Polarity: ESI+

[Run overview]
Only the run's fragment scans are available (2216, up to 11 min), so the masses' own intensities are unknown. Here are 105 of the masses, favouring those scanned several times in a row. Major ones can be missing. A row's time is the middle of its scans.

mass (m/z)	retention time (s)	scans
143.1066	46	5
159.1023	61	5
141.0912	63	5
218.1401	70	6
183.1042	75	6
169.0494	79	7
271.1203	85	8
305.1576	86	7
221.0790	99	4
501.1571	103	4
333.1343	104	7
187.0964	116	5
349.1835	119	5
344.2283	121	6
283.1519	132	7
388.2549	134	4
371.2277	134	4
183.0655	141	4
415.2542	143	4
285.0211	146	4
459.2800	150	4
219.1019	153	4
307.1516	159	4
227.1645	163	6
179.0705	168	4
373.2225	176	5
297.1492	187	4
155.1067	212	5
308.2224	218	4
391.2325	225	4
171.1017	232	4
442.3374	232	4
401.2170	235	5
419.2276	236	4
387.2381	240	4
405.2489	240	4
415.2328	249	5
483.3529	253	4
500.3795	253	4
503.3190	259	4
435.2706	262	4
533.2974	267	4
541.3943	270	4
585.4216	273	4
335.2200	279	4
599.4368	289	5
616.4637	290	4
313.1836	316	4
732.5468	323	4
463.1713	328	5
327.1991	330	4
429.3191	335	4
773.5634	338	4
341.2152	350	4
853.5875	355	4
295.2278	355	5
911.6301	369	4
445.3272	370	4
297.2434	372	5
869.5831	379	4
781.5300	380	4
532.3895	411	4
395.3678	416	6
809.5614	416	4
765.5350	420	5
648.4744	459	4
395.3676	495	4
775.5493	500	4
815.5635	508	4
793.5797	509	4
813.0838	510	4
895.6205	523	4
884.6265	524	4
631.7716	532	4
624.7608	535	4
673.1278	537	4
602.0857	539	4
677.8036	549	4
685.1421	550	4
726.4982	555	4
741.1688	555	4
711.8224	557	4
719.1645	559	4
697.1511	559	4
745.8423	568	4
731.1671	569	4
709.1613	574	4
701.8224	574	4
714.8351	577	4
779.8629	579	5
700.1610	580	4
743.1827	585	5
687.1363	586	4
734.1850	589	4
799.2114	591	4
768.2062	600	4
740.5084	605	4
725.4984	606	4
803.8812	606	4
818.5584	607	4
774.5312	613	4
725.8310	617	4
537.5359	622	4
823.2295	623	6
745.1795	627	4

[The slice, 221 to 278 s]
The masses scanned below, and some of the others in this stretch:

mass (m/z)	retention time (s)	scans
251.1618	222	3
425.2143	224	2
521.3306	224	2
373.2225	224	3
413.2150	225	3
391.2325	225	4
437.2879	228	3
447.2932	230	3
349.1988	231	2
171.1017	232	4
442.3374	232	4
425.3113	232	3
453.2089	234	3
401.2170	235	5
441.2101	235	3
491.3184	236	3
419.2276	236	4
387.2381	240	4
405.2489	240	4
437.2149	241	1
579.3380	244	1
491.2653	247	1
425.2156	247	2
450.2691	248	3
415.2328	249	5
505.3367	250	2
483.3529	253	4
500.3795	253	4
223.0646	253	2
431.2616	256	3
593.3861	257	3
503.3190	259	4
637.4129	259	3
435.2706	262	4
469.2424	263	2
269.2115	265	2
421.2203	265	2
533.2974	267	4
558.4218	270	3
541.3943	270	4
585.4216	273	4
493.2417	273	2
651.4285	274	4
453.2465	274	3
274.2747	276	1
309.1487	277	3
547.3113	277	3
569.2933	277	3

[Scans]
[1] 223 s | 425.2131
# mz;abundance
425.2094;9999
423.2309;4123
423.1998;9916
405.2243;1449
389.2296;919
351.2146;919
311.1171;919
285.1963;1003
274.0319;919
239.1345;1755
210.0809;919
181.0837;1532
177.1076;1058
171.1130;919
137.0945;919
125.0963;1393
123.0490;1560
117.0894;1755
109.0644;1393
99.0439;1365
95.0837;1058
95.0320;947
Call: Low-mass fragments fit 125.0963 C8H13O+, 109.0644 C7H9O+, 99.0439 C5H7O2+.

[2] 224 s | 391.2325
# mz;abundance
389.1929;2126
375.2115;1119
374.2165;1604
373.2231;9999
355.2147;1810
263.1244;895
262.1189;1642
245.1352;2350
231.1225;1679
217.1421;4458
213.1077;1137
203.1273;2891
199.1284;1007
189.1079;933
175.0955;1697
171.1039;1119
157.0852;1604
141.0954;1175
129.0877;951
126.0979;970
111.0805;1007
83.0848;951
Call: Ion formula probably C19H35O8+. This scan alone may not settle the call. Confidence 0.75.
Annotated peaks:
  m/z 83.0848 C6H11+
  m/z 111.0805 C7H11O+
  m/z 157.0852 C8H13O3+
  m/z 175.0955 C8H15O4+
  m/z 203.1273 C10H19O4+ (loss of C9H16O4)
  m/z 217.1421 C11H21O4+ (loss of C8H14O4)
  m/z 231.1225 C11H19O5+ (loss of C8H16O3)
  m/z 373.2231 C19H33O7+ (loss of H2O)
Structure candidates for C19H34O8 [M+H]+, most likely first:
  CCC(CC(C)C(=O)OCC(O)COC(=O)CCCCCCO)C(=O)OC 13%
  something else 87%

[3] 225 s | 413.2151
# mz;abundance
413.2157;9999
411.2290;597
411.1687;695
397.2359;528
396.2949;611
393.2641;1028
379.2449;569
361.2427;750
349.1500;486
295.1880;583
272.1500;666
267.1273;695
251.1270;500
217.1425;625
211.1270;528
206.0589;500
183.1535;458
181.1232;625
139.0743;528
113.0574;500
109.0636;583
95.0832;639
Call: Ion formula probably C21H33O8+. This scan alone may not settle the call.

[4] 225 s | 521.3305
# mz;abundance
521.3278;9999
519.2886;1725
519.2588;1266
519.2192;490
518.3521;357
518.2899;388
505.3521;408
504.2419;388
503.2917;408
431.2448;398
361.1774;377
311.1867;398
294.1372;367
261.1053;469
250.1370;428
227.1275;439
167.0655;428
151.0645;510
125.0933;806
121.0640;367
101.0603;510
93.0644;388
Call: Low-mass fragments fit 101.0603 C5H9O2+.

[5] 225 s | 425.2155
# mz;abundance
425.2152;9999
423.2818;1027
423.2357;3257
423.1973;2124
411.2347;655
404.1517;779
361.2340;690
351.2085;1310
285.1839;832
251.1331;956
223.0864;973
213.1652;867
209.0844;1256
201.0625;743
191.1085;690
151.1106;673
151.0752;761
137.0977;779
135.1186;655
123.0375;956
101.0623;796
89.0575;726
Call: Not annotated.

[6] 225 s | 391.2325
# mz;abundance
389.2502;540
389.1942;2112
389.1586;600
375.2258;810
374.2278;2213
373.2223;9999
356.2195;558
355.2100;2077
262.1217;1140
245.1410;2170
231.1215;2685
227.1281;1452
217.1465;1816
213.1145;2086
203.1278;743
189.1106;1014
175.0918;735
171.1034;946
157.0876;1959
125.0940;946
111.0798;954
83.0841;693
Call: Ion formula probably C19H35O8+. This scan alone may not settle the call. Confidence 0.75.
Annotated peaks:
  m/z 111.0798 C7H11O+
  m/z 203.1278 C10H19O4+ (loss of C9H16O4)
  m/z 227.1281 C12H19O4+ (loss of C7H16O4)
  m/z 231.1215 C11H19O5+ (loss of C8H16O3)
  m/z 355.2100 C19H31O6+ (loss of 2 H2O)
  m/z 373.2223 C19H33O7+ (loss of H2O)
Structure candidates for C19H34O8 [M+H]+, most likely first:
  CCC(CC(C)C(=O)OCC(O)COC(=O)CCCCCCO)C(=O)OC 13%
  something else 87%

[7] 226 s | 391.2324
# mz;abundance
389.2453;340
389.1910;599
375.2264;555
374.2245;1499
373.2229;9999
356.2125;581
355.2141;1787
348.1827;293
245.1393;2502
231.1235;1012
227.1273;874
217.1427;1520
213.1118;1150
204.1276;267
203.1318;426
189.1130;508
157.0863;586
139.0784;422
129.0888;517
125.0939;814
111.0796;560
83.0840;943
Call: Ion formula probably C19H35O8+. This scan alone may not settle the call. Confidence 0.75.
Annotated peaks:
  m/z 111.0796 C7H11O+
  m/z 157.0863 C8H13O3+
  m/z 213.1118 C11H17O4+ (loss of C8H18O4)
  m/z 217.1427 C11H21O4+ (loss of C8H14O4)
  m/z 227.1273 C12H19O4+ (loss of C7H16O4)
  m/z 373.2229 C19H33O7+ (loss of H2O)
Structure candidates for C19H34O8 [M+H]+, most likely first:
  CCC(CC(C)C(=O)OCC(O)COC(=O)CCCCCCO)C(=O)OC 13%
  something else 87%

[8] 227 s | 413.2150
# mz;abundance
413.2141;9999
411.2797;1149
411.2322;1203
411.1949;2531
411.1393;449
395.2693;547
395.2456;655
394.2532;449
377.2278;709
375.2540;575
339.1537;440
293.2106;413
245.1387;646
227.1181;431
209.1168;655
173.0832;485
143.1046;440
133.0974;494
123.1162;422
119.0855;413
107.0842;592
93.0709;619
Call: Ion formula probably C21H33O8+. This scan alone may not settle the call.

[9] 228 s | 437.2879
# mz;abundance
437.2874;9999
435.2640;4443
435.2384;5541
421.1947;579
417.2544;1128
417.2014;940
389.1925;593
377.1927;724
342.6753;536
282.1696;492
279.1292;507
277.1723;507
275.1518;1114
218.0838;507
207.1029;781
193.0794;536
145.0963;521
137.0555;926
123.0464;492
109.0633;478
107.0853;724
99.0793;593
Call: Ion formula probably C25H41O6+. This scan alone may not settle the call.

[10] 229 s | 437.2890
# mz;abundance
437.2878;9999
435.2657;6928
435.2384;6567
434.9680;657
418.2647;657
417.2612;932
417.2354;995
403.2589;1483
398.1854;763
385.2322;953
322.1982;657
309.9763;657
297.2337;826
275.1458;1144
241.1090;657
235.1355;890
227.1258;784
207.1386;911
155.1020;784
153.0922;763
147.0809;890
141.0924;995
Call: Ion formula probably C25H41O6+. This scan alone may not settle the call.

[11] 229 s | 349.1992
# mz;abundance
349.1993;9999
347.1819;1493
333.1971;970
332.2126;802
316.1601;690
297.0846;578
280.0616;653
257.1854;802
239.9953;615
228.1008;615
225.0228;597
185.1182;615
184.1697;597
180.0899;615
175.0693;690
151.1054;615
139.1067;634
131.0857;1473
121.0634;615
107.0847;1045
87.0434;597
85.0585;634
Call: Ion formula probably C18H30NaO5+. This scan alone may not settle the call.

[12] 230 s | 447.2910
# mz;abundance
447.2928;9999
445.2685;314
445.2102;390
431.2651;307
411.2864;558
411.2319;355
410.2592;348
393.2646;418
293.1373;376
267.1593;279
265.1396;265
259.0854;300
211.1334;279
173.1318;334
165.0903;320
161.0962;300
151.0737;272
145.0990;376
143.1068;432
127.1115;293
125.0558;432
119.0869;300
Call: Ion formula probably C21H44NaO8+. Another ion of the same compound would help confirm this.

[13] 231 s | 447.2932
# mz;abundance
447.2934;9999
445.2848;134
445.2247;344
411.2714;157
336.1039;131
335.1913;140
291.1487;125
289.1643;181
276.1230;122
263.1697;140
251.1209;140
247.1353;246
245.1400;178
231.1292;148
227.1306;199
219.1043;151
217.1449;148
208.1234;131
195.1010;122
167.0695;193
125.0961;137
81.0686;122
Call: Ion formula probably C21H44NaO8+. Another ion of the same compound would help confirm this.

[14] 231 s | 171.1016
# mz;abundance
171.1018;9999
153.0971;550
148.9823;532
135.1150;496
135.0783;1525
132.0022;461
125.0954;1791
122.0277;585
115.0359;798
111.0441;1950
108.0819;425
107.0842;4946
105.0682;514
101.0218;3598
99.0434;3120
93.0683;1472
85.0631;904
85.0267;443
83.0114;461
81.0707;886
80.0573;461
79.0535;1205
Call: Ion formula C9H15O3+; adduct and structure open. This scan alone may not settle the call.

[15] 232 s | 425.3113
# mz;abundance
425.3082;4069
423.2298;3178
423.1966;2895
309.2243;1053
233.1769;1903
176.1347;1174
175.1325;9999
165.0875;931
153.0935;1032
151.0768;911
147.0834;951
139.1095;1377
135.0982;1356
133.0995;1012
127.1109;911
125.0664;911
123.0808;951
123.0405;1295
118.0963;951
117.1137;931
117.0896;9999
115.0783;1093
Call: Ion formula probably C21H45O8+.

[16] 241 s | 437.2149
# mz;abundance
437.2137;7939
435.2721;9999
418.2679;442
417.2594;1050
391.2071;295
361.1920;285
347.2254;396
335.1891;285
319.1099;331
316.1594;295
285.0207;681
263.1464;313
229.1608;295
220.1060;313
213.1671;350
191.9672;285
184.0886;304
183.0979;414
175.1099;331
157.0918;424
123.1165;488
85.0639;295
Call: Ion formula probably C21H34NaO8+. Another ion of the same compound would help confirm this. Some main peaks are unassigned, so the spectrum may be mixed.

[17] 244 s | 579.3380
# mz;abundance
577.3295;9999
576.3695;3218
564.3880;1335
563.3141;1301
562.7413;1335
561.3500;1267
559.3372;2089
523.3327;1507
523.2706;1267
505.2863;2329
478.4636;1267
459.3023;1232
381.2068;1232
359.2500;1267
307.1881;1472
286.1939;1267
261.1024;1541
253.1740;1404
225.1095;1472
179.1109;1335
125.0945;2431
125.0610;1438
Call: Unknown.

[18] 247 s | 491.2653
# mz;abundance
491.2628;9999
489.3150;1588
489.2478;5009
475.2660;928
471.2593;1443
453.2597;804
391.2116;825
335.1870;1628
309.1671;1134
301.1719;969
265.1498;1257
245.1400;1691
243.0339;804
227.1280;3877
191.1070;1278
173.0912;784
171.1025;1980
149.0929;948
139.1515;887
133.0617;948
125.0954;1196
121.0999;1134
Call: Neutral losses: HF to 471.2593. Low-mass fragments fit 173.0912 C7H13N2O3+.

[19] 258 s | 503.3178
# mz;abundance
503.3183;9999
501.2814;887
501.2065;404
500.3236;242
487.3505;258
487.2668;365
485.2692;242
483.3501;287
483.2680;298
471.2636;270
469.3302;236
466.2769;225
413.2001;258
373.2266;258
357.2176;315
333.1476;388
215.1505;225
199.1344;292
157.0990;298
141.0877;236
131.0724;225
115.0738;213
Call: Neutral losses: H2S to 469.3302.

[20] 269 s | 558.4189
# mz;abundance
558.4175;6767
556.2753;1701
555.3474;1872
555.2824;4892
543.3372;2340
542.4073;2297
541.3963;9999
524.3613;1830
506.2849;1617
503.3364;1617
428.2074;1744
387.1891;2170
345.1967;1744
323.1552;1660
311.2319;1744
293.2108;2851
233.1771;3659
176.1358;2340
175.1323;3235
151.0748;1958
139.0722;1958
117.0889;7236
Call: Ion formula probably C27H60NO10+. This scan alone may not settle the call. Some main peaks are unassigned, so the spectrum may be mixed.

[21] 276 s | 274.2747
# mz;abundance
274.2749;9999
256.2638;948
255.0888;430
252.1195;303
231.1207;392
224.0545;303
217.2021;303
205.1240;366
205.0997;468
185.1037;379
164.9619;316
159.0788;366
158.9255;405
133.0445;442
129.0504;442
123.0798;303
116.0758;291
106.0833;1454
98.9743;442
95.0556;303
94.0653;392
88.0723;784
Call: Ion formula probably C16H36NO2+.

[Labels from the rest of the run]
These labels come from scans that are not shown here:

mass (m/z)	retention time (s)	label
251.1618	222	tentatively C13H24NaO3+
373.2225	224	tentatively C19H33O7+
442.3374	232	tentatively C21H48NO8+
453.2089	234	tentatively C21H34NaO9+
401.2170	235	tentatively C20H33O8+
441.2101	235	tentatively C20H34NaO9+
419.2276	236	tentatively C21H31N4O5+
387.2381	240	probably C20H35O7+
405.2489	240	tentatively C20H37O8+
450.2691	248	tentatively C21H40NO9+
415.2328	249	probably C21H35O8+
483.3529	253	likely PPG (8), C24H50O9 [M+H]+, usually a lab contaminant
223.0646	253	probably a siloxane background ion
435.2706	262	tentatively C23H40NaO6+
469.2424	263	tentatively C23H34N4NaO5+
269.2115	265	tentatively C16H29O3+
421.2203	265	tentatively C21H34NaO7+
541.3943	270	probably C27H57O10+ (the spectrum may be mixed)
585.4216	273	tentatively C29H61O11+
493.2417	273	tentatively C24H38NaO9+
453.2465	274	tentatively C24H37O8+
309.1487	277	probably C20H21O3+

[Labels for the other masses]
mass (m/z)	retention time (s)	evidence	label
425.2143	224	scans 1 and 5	not assigned
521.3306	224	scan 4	not assigned
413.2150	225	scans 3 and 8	tentatively C21H33O8+
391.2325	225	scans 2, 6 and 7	tentatively C19H35O8+
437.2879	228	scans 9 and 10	tentatively C25H41O6+
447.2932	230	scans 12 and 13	tentatively C21H44NaO8+
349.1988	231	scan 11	tentatively C18H30NaO5+
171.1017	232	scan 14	probably C9H15O3+
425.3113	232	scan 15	tentatively C21H45O8+
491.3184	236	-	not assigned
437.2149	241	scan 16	tentatively C21H34NaO8+ (the spectrum may be mixed)
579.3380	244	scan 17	not assigned
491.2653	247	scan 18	not assigned
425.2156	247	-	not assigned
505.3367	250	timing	probably [M+Na]+ of the molecule that gives 483.3529 (likely PPG (8)), usually a lab contaminant
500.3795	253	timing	probably [M+NH4]+ of the molecule that gives 483.3529 (likely PPG (8)), usually a lab contaminant
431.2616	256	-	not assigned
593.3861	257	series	likely an ethoxylated polymer, one of a series 44.026 Da apart in neutral mass
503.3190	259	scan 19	not assigned
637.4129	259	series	likely an ethoxylated polymer, one of a series 44.026 Da apart in neutral mass
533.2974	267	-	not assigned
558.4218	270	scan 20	tentatively C27H60NO10+ (the spectrum may be mixed)
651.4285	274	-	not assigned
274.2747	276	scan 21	tentatively C16H36NO2+
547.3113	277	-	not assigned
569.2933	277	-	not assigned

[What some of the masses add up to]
- At 253 s, 3 masses probably come from one molecule, likely PPG (8) (C24H50O9), usually a lab contaminant: 483.3529 [M+H]+, 505.3367 [M+Na]+ and 500.3795 [M+NH4]+.